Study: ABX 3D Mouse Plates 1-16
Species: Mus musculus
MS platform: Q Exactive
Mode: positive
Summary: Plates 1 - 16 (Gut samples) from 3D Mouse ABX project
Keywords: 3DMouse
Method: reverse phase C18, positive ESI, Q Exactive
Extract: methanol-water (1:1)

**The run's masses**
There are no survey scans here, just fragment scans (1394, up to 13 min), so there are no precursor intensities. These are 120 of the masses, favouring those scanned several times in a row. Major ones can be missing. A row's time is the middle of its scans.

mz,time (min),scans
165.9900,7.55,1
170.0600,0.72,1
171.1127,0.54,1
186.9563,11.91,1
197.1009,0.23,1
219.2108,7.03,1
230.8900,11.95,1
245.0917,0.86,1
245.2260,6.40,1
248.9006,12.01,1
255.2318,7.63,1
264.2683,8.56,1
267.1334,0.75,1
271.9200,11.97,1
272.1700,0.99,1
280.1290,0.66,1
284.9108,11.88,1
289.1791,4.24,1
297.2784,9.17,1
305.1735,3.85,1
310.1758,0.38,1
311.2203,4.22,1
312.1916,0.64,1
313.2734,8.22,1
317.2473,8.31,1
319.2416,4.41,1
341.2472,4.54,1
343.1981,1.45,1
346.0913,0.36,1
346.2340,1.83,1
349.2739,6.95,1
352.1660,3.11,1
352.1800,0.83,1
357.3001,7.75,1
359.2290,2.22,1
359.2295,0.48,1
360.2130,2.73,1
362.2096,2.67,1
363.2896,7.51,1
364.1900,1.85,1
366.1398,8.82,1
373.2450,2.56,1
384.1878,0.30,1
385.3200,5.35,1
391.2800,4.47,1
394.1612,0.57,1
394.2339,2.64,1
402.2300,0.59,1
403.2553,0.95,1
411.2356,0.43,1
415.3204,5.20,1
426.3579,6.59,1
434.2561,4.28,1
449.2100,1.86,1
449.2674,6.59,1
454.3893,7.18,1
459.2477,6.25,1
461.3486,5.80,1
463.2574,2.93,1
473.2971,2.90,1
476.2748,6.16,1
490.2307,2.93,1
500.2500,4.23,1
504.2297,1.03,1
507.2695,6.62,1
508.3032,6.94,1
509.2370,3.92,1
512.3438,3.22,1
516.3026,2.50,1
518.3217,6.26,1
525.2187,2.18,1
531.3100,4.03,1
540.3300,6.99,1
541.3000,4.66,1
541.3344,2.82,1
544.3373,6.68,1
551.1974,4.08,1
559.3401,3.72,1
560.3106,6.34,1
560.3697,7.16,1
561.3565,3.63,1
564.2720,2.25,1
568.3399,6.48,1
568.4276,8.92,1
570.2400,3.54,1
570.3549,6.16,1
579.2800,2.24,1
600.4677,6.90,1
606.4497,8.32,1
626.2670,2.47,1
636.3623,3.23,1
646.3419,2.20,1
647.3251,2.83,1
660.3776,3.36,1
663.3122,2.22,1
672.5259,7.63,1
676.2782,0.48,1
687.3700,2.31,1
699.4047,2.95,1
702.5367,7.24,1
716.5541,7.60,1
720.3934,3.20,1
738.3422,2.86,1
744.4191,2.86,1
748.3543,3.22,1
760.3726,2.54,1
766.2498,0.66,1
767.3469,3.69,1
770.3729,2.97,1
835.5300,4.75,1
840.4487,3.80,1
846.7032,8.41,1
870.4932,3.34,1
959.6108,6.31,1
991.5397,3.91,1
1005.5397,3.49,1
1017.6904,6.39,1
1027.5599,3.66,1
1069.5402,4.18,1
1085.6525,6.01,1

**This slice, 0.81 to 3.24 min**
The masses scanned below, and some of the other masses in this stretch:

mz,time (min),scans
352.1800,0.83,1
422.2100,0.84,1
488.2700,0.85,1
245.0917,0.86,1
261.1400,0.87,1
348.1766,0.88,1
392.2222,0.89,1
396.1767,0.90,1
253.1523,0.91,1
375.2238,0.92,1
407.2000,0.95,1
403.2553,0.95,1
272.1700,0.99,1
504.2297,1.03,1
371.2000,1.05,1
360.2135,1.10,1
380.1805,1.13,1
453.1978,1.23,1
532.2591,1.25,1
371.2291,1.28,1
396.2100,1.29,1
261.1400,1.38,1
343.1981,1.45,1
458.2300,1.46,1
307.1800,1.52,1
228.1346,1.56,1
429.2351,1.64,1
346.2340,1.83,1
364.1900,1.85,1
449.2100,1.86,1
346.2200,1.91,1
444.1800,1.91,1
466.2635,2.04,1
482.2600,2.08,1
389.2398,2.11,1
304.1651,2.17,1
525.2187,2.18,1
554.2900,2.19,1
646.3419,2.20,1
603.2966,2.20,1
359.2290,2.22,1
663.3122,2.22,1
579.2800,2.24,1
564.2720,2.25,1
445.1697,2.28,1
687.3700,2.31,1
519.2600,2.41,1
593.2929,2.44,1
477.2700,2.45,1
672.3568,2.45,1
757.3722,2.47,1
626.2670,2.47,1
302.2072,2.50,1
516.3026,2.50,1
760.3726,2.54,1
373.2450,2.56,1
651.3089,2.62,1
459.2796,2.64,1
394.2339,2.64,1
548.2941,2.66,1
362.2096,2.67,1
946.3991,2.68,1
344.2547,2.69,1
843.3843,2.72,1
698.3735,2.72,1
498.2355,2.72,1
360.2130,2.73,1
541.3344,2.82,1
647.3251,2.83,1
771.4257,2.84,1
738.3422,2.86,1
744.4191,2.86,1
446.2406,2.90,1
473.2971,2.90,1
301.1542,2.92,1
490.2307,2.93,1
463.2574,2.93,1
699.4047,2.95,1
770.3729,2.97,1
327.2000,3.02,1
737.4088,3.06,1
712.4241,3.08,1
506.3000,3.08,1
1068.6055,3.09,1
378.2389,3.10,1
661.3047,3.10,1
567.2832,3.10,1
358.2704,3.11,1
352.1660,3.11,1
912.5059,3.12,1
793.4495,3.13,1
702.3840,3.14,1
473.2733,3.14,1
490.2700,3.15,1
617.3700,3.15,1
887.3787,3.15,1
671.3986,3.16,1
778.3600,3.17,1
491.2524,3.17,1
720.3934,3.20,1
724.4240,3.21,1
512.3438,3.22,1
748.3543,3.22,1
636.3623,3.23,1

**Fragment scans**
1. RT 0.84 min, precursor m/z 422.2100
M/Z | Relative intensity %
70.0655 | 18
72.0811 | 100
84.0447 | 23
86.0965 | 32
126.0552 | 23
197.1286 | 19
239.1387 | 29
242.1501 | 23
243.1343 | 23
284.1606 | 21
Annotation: By mass alone: 126.0552 C6H8NO2+, 86.0965 C5H12N+, 84.0447 C4H6NO+, 72.0811 C4H10N+, 70.0655 C4H8N+. Ranked ion formulas (unconfirmed): C21H32N3O4S+ 0.11.

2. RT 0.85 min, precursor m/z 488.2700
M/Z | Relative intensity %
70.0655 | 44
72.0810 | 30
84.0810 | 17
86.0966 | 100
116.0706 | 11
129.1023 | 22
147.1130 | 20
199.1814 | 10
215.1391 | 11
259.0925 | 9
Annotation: Tentative composition C21H38N5O8+.
Peaks:
- 70.0655 C4H8N+
- 72.0810 C4H10N+
- 84.0810 C5H10N+
- 86.0966 C5H12N+
- 116.0706 C5H10NO2+
- 129.1023 C6H13N2O+
- 147.1130 C6H15N2O2+
- 199.1814 C11H23N2O+
- 215.1391 C10H19N2O3+
- 259.0925 C10H15N2O6+

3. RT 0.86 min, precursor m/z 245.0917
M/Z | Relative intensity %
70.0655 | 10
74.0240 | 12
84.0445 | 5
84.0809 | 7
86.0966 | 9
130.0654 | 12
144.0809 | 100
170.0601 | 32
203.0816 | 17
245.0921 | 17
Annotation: Ion formula C13H13N2O3+; adduct and structure open. This scan alone may not settle the call.
Candidates for C13H12N2O3 [M+H]+, with the chance of each:
- 2-[2-(1H-indol-3-yl)-4-oxoazetidin-1-yl]acetic acid, O=C(O)CN1C(=O)CC1c1c[nH]c2ccccc12 (0.10)
- O=Cn1c2c(c3ccccc31)CC(C(=O)O)NC2 (0.07)
- none of these (0.83)
Peaks:
- 70.0655 C4H8N+
- 74.0240 C2H4NO2+
- 84.0445 C4H6NO+
- 130.0654 C9H8N+
- 144.0809 C10H10N+
- 170.0601 C11H8NO+
- 203.0816 C11H11N2O2+
- 245.0921 precursor

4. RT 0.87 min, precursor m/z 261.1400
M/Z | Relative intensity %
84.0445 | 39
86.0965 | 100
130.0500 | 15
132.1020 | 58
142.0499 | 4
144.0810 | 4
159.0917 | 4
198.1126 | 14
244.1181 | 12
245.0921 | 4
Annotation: By mass alone: 132.1020 C6H14NO2+, 86.0965 C5H12N+, 84.0445 C4H6NO+.

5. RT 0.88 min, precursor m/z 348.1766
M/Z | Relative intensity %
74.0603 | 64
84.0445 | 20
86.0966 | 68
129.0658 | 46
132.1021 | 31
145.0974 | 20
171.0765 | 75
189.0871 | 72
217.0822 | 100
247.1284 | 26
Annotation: Tentatively Thr-Asp-Ile, CCC(C)C(NC(=O)C(CC(=O)O)NC(=O)C(N)C(C)O)C(=O)O or a related isomer (C14H25N3O7, [M+H]+).
Candidates for C14H25N3O7 [M+H]+, with the chance of each:
- Thr-Asp-Ile, CCC(C)C(NC(=O)C(CC(=O)O)NC(=O)C(N)C(C)O)C(=O)O (0.29)
- Thr-Asp-Leu, CC(C)CC(NC(=O)C(CC(=O)O)NC(=O)C(N)C(C)O)C(=O)O (0.10)
- none of these (0.61)
Peaks:
- 74.0603 C3H8NO+
- 84.0445 C4H6NO+
- 86.0966 C5H12N+
- 129.0658 C5H9N2O2+
- 132.1021 C6H14NO2+
- 145.0974 C6H13N2O2+
- 171.0765 C7H11N2O3+
- 189.0871 C7H13N2O4+
- 217.0822 C8H13N2O5+
- 247.1284 C10H19N2O5+

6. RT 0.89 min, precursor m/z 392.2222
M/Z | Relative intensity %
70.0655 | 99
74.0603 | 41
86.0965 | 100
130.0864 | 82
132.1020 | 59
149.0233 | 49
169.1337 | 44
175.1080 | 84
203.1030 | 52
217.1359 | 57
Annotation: Tentative composition C16H31N4O7+. The selected precursor is its M+1 isotope peak.

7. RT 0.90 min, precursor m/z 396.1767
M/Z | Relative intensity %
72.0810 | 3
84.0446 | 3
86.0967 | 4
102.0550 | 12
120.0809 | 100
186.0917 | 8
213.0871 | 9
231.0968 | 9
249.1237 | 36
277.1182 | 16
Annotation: Tentatively Phe-Glu-Thr, CC(O)C(NC(=O)C(CCC(=O)O)NC(=O)C(N)Cc1ccccc1)C(=O)O or a related isomer (C18H25N3O7, [M+H]+).
Candidates for C18H25N3O7 [M+H]+, with the chance of each:
- Phe-Glu-Thr, CC(O)C(NC(=O)C(CCC(=O)O)NC(=O)C(N)Cc1ccccc1)C(=O)O (0.40)
- Glu-Phe-Thr, CC(O)C(NC(=O)C(Cc1ccccc1)NC(=O)C(N)CCC(=O)O)C(=O)O (0.20)
- none of these (0.40)
Peaks:
- 86.0967 C5H12N+
- 102.0550 C4H8NO2+
- 120.0809 C8H10N+
- 186.0917 C12H12NO+
- 213.0871 C9H13N2O4+
- 231.0968 C9H15N2O5+
- 249.1237 C13H17N2O3+
- 277.1182 C14H17N2O4+

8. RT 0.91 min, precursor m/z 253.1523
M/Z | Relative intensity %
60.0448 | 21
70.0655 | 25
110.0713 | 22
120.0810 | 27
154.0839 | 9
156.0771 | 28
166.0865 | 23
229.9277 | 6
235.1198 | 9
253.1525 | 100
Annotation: Ion C11H22N2NaO3+, likely [M+Na]+ of C11H22N2O3; structure open.
Peaks:
- 60.0448 C2H6NO+
- 70.0655 C4H8N+
- 120.0810 C8H10N+
- 154.0839 C6H13NNaO2+
- 166.0865 C9H12NO2+
- 253.1525 precursor

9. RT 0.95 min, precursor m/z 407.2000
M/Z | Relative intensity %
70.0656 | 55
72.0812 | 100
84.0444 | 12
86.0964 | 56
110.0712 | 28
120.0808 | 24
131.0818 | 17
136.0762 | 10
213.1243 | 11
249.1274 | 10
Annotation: By mass alone: 136.0762 C8H10NO+, 131.0818 C5H11N2O2+, 120.0808 C8H10N+, 110.0712 C5H8N3+, 86.0964 C5H12N+, 84.0444 C4H6NO+, 72.0812 C4H10N+, 70.0656 C4H8N+. Ranked ion formulas (unconfirmed): C21H31N2O4S+ 0.28.

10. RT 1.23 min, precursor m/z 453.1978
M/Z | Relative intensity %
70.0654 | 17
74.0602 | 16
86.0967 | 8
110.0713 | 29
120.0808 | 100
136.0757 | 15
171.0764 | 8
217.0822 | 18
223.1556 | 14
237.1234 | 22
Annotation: Tentative composition C20H29N4O8+.
Peaks:
- 70.0654 C4H8N+
- 74.0602 C3H8NO+
- 86.0967 C5H12N+
- 110.0713 C5H8N3+
- 120.0808 C8H10N+
- 136.0757 C8H10NO+
- 171.0764 C7H11N2O3+
- 217.0822 C8H13N2O5+
- 223.1556 C11H19N4O+
- 237.1234 C12H17N2O3+

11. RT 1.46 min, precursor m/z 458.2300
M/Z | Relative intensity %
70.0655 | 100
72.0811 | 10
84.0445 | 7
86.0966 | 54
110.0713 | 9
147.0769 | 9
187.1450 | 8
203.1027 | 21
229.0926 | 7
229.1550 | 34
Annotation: By mass alone: 147.0769 C5H11N2O3+, 110.0713 C5H8N3+, 86.0966 C5H12N+, 84.0445 C4H6NO+, 72.0811 C4H10N+, 70.0655 C4H8N+.

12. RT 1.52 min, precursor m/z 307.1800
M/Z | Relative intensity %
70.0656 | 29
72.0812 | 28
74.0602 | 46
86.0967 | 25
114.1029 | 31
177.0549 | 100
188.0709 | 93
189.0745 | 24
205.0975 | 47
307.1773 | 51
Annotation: By mass alone: 114.1029 C5H12N3+, 86.0967 C5H12N+, 74.0602 C3H8NO+, 72.0812 C4H10N+, 70.0656 C4H8N+.

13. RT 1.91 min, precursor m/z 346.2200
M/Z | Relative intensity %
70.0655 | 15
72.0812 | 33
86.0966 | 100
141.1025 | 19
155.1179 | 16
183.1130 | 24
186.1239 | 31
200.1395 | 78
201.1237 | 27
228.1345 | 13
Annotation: By mass alone: 155.1179 C8H15N2O+, 141.1025 C7H13N2O+, 86.0966 C5H12N+, 72.0812 C4H10N+, 70.0655 C4H8N+.

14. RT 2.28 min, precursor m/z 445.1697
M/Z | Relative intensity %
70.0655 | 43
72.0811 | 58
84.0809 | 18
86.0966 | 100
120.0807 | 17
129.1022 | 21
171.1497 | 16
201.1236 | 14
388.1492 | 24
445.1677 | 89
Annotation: By mass alone: 171.1497 C9H19N2O+, 129.1022 C6H13N2O+, 120.0807 C8H10N+, 86.0966 C5H12N+, 84.0809 C5H10N+, 72.0811 C4H10N+, 70.0655 C4H8N+.

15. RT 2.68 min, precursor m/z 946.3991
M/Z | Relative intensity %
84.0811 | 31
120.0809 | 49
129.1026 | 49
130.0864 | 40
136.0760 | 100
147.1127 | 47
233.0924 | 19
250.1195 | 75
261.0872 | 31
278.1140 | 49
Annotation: By mass alone: 147.1127 C6H15N2O2+, 136.0760 C8H10NO+, 130.0864 C6H12NO2+, 129.1026 C6H13N2O+, 120.0809 C8H10N+, 84.0811 C5H10N+.

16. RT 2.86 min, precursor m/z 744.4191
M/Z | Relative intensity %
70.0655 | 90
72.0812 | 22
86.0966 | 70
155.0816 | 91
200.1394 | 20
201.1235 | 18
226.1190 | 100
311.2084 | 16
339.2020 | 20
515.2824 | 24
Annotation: By mass alone: 155.0816 C7H11N2O2+, 86.0966 C5H12N+, 72.0812 C4H10N+, 70.0655 C4H8N+.

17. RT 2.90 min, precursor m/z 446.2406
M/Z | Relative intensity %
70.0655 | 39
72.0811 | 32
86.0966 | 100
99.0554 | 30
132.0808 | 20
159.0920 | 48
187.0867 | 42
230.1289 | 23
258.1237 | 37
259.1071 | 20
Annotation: Tentative composition C22H32N5O5+.
Peaks:
- 70.0655 C4H8N+
- 72.0811 C4H10N+
- 86.0966 C5H12N+
- 99.0554 C4H7N2O+
- 132.0808 C9H10N+
- 159.0920 C10H11N2+
- 187.0867 C11H11N2O+
- 230.1289 C13H16N3O+
- 258.1237 C14H16N3O2+
- 259.1071 C14H15N2O3+

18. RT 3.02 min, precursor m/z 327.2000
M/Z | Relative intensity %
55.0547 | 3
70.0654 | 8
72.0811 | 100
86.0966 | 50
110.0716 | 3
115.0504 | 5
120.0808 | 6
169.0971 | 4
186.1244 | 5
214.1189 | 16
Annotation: By mass alone: 120.0808 C8H10N+, 115.0504 C4H7N2O2+, 86.0966 C5H12N+, 72.0811 C4H10N+, 70.0654 C4H8N+. Ranked ion formulas (unconfirmed): C13H28N4NaO4+ 0.11.

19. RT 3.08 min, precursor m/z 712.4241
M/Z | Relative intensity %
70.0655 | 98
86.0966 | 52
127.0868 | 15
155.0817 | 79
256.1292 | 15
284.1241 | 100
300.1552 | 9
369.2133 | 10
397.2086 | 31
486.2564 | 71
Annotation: Ion C33H58N7O10+, likely [M+H]+ of C33H57N7O10; structure open.
Peaks:
- 70.0655 C4H8N+
- 86.0966 C5H12N+
- 127.0868 C6H11N2O+
- 155.0817 C7H11N2O2+
- 256.1292 C11H18N3O4+
- 284.1241 C12H18N3O5+
- 300.1552 C13H22N3O5+
- 486.2564 C21H36N5O8+

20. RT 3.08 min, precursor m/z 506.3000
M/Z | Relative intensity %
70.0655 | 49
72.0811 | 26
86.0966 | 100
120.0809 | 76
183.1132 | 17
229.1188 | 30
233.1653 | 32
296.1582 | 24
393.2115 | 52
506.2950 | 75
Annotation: By mass alone: 120.0809 C8H10N+, 86.0966 C5H12N+, 72.0811 C4H10N+, 70.0655 C4H8N+.

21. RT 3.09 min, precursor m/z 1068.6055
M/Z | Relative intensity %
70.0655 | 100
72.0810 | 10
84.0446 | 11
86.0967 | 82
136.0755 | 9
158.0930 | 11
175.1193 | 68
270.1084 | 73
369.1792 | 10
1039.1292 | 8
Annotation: By mass alone: 136.0755 C8H10NO+, 86.0967 C5H12N+, 84.0446 C4H6NO+, 72.0810 C4H10N+, 70.0655 C4H8N+.

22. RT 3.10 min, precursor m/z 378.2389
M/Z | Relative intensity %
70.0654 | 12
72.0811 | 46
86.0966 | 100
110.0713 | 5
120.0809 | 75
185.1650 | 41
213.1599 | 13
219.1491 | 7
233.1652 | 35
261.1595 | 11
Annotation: Ion C20H32N3O4+, likely [M+H]+ of C20H31N3O4; structure open.
Candidates for C20H31N3O4 [M+H]+, with the chance of each:
- Val-Leu-Phe, CC(C)CC(NC(=O)C(N)C(C)C)C(=O)NC(Cc1ccccc1)C(=O)O (0.19)
- Val-Ile-Phe, CCC(C)C(NC(=O)C(N)C(C)C)C(=O)NC(Cc1ccccc1)C(=O)O (0.08)
- none of these (0.73)
Peaks:
- 70.0654 C4H8N+
- 72.0811 C4H10N+
- 86.0966 C5H12N+
- 110.0713 C5H8N3+
- 120.0809 C8H10N+
- 185.1650 C10H21N2O+
- 213.1599 C11H21N2O2+
- 219.1491 C13H19N2O+
- 233.1652 C14H21N2O+
- 261.1595 C15H21N2O2+

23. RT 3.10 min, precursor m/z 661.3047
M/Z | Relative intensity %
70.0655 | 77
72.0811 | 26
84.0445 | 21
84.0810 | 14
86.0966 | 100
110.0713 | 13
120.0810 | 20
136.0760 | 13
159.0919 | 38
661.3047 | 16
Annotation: Ion C30H46N4NaO11+, likely [M+Na]+ of C30H46N4O11; structure open. This scan alone may not settle the call.
Candidates for C30H46N4O11 [M+Na]+, with the chance of each:
- CC(C)CC(NC(=O)C(NCC(=O)C(O)C(O)C(O)CO)C(C)O)C(=O)NC(Cc1ccccc1)C(=O)N1CCCC1C(=O)O (in silico) (0.07)
- CC(C)CC(NC(=O)C1CCCN1C(=O)C(NCC(=O)C(O)C(O)C(O)CO)C(C)O)C(=O)NC(Cc1ccccc1)C(=O)O (in silico) (0.05)
- none of these (0.88)
Peaks:
- 70.0655 C4H8N+
- 72.0811 C4H10N+
- 84.0445 C4H6NO+
- 84.0810 C5H10N+
- 86.0966 C5H12N+
- 110.0713 C5H8N3+
- 120.0810 C8H10N+
- 136.0760 C8H10NO+
- 159.0919 C10H11N2+
- 661.3047 precursor

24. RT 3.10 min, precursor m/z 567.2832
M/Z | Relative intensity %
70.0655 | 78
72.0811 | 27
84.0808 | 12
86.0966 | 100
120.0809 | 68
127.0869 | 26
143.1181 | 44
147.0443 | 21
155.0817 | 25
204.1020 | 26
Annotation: By mass alone: 155.0817 C7H11N2O2+, 143.1181 C7H15N2O+, 127.0869 C6H11N2O+, 120.0809 C8H10N+, 86.0966 C5H12N+, 84.0808 C5H10N+, 72.0811 C4H10N+, 70.0655 C4H8N+.

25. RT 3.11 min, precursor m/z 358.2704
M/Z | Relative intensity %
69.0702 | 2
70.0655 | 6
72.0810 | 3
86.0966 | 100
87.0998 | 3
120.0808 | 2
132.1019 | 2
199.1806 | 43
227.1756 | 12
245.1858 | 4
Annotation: Ion C18H36N3O4+, likely [M+H]+ of C18H35N3O4; structure open.
Candidates for C18H35N3O4 [M+H]+, with the chance of each:
- Leu-leu-leu, CC(C)CC(N)C(=O)NC(CC(C)C)C(=O)NC(CC(C)C)C(=O)O (0.15)
- Ile-Ile-Ile, CCC(C)C(N)C(=O)NC(C(=O)NC(C(=O)O)C(C)CC)C(C)CC (0.04)
- none of these (0.81)
Peaks:
- 70.0655 C4H8N+
- 86.0966 C5H12N+
- 199.1806 C11H23N2O+
- 227.1756 C12H23N2O2+
- 245.1858 C12H25N2O3+

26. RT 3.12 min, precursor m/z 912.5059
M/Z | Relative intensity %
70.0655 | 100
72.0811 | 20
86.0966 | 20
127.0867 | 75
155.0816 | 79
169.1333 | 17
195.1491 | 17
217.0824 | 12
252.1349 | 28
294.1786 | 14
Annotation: By mass alone: 155.0816 C7H11N2O2+, 127.0867 C6H11N2O+, 86.0966 C5H12N+, 72.0811 C4H10N+, 70.0655 C4H8N+.

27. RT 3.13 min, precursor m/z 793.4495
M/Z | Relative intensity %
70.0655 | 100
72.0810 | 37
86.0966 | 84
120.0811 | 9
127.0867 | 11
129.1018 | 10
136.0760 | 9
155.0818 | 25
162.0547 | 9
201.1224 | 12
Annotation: By mass alone: 155.0818 C7H11N2O2+, 136.0760 C8H10NO+, 127.0867 C6H11N2O+, 120.0811 C8H10N+, 86.0966 C5H12N+, 72.0810 C4H10N+, 70.0655 C4H8N+.

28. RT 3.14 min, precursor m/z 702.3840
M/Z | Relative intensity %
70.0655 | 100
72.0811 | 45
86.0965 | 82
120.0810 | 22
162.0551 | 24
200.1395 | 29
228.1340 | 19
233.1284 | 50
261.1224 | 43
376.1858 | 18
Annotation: Tentative composition C34H52N7O9+. Another ion of the same compound would help confirm this.
Peaks:
- 70.0655 C4H8N+
- 72.0811 C4H10N+
- 86.0965 C5H12N+
- 120.0810 C8H10N+
- 162.0551 C9H8NO2+
- 200.1395 C9H18N3O2+
- 228.1340 C10H18N3O3+
- 233.1284 C13H17N2O2+
- 261.1224 C12H15N5O2+•

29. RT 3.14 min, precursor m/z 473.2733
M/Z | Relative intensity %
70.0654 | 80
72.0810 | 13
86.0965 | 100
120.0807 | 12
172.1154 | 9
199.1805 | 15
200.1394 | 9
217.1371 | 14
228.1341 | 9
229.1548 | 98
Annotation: Ion C25H37N4O5+, likely [M+H]+ of C25H36N4O5; structure open. Class: Polypeptides.
Candidates for C25H36N4O5 [M+H]+, with the chance of each:
- CCC(C)C(NC(=O)C1CCCN1C(=O)C(Cc1ccccc1)NC(=O)C1CCCN1)C(=O)O (in silico) (0.16)
- CC(C)CC(NC(=O)C1CCCN1C(=O)C(Cc1ccccc1)NC(=O)C1CCCN1)C(=O)O (in silico) (0.05)
- none of these (0.79)
Peaks:
- 70.0654 C4H8N+
- 72.0810 C4H10N+
- 86.0965 C5H12N+
- 120.0807 C8H10N+
- 199.1805 C11H23N2O+
- 200.1394 C9H18N3O2+
- 228.1341 C10H18N3O3+
- 229.1548 C11H21N2O3+

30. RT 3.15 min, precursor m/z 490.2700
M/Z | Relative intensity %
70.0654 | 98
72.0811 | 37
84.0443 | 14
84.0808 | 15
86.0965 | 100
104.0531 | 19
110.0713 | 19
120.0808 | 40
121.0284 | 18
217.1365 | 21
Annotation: By mass alone: 120.0808 C8H10N+, 110.0713 C5H8N3+, 86.0965 C5H12N+, 84.0808 C5H10N+, 84.0443 C4H6NO+, 72.0811 C4H10N+, 70.0654 C4H8N+. Ranked ion formulas (unconfirmed): C29H36N3O4+ 0.33; C21H40N5O6S+ 0.10.

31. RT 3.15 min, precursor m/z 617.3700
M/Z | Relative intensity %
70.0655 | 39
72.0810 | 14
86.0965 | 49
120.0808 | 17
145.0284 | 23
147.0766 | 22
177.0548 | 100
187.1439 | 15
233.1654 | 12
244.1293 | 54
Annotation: By mass alone: 147.0766 C5H11N2O3+, 120.0808 C8H10N+, 86.0965 C5H12N+, 72.0810 C4H10N+, 70.0655 C4H8N+. Ranked ion formulas (unconfirmed): C36H49N4O5+ 0.14.

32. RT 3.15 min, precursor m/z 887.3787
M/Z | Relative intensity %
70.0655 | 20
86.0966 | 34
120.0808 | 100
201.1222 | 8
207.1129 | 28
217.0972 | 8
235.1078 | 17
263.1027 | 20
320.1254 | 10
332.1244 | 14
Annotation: Tentative composition C40H55N8O15+.
Peaks:
- 70.0655 C4H8N+
- 86.0966 C5H12N+
- 120.0808 C8H10N+
- 207.1129 C11H15N2O2+
- 217.0972 C12H13N2O2+
- 235.1078 C12H15N2O3+
- 263.1027 C13H15N2O4+

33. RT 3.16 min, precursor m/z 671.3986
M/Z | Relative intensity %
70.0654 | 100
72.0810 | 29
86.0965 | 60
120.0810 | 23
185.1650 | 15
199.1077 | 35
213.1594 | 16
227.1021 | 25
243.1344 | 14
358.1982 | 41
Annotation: Ion C31H55N6O10+, likely [M+H]+ of C31H54N6O10; structure open.
Peaks:
- 70.0654 C4H8N+
- 72.0810 C4H10N+
- 86.0965 C5H12N+
- 120.0810 C8H10N+
- 185.1650 C10H21N2O+
- 199.1077 C9H15N2O3+
- 213.1594 C11H21N2O2+
- 227.1021 C10H15N2O4+
- 243.1344 C11H19N2O4+
- 358.1982 C16H28N3O6+

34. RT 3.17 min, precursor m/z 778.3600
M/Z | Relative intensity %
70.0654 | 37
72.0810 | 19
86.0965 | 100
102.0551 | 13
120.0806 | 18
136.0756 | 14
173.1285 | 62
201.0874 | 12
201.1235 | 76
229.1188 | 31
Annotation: By mass alone: 173.1285 C8H17N2O2+, 136.0756 C8H10NO+, 120.0806 C8H10N+, 102.0551 C4H8NO2+, 86.0965 C5H12N+, 72.0810 C4H10N+, 70.0654 C4H8N+.

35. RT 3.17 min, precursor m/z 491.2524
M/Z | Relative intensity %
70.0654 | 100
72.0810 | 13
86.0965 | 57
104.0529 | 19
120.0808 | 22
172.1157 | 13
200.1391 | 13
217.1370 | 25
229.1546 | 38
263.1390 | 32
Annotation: Tentative composition C24H35N4O7+. This scan alone may not settle the call.
Peaks:
- 70.0654 C4H8N+
- 72.0810 C4H10N+
- 86.0965 C5H12N+
- 120.0808 C8H10N+
- 200.1391 C9H18N3O2+
- 229.1546 C11H21N2O3+
- 263.1390 C14H19N2O3+

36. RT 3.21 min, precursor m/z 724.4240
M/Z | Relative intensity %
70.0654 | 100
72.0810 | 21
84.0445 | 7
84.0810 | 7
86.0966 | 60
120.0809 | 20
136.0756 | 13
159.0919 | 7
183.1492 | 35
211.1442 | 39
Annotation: By mass alone: 159.0919 C10H11N2+, 136.0756 C8H10NO+, 120.0809 C8H10N+, 86.0966 C5H12N+, 84.0810 C5H10N+, 84.0445 C4H6NO+, 72.0810 C4H10N+, 70.0654 C4H8N+.

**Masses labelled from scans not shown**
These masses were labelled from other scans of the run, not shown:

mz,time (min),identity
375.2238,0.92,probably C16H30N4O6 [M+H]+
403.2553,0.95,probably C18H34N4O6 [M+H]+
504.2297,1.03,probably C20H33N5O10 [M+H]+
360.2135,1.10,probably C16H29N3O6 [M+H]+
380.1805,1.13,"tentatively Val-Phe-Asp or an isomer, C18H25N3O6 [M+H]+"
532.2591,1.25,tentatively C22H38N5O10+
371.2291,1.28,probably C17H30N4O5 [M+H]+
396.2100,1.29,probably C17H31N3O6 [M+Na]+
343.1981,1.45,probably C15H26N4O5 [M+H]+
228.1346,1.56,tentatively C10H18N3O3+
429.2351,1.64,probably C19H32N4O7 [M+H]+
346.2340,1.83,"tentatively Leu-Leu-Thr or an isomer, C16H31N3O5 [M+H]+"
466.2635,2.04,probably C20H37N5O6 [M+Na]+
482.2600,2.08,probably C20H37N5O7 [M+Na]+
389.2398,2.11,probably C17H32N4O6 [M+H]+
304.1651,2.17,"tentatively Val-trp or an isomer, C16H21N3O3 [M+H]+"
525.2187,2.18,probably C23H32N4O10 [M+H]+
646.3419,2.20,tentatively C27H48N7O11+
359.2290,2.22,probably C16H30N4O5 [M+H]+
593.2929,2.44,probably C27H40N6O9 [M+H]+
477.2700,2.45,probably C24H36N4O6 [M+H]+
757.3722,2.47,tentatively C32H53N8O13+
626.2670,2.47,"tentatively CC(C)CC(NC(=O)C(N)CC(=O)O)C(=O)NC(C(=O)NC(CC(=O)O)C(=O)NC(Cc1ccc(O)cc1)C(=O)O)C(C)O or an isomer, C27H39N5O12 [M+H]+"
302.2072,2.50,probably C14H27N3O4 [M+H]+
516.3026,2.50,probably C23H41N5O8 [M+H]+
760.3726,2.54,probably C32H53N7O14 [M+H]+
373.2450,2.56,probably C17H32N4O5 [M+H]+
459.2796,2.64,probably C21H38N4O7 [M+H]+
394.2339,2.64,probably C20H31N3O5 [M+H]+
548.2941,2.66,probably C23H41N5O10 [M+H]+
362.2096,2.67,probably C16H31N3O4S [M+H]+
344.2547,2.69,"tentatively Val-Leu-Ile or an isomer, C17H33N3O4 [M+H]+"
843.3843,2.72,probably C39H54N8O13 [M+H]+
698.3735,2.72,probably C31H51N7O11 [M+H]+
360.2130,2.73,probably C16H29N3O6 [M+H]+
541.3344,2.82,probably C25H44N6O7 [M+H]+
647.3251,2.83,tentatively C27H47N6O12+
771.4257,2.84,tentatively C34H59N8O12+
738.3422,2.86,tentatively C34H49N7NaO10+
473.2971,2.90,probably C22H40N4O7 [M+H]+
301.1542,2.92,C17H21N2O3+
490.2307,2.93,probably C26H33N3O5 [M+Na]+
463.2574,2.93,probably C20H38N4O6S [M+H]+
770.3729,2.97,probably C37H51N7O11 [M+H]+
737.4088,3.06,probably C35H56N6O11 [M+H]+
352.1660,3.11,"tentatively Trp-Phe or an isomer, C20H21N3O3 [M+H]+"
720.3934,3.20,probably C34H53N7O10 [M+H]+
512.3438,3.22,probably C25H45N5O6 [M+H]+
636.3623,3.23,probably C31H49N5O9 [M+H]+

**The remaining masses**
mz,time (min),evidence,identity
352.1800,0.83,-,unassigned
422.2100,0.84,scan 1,unassigned
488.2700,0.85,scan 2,tentatively C21H38N5O8+
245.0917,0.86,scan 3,probably C13H13N2O3+
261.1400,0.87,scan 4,unassigned
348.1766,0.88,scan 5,"tentatively Thr-Asp-Ile or an isomer, C14H25N3O7 [M+H]+"
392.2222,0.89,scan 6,perhaps an isotope peak of C16H31N4O7+
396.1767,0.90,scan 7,"tentatively Phe-Glu-Thr or an isomer, C18H25N3O7 [M+H]+"
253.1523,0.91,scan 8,probably C11H22N2O3 [M+Na]+
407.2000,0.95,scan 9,unassigned
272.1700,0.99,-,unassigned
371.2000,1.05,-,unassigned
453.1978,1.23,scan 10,tentatively C20H29N4O8+
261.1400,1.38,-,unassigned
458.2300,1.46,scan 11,unassigned
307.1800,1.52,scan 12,unassigned
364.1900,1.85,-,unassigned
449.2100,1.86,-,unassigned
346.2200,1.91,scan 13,unassigned
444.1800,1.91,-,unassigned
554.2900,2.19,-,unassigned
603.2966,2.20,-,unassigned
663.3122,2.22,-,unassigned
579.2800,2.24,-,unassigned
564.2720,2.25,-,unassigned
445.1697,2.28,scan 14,unassigned
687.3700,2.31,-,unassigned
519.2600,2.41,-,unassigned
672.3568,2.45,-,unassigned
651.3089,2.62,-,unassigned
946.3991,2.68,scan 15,unassigned
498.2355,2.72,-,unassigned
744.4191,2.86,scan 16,unassigned
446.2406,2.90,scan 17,tentatively C22H32N5O5+
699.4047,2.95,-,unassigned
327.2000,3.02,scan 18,unassigned
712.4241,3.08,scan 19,probably C33H57N7O10 [M+H]+
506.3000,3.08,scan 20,unassigned
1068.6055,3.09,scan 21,unassigned
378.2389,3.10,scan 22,probably C20H31N3O4 [M+H]+
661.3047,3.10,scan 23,probably C30H46N4O11 [M+Na]+
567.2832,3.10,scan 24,unassigned
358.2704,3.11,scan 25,probably C18H35N3O4 [M+H]+
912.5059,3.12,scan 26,unassigned
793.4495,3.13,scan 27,unassigned
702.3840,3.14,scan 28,tentatively C34H52N7O9+
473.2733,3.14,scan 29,probably C25H36N4O5 [M+H]+
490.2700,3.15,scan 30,unassigned
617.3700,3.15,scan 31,unassigned
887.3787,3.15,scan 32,tentatively C40H55N8O15+
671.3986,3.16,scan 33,probably C31H54N6O10 [M+H]+
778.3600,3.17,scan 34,unassigned
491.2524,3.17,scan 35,tentatively C24H35N4O7+
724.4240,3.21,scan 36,unassigned
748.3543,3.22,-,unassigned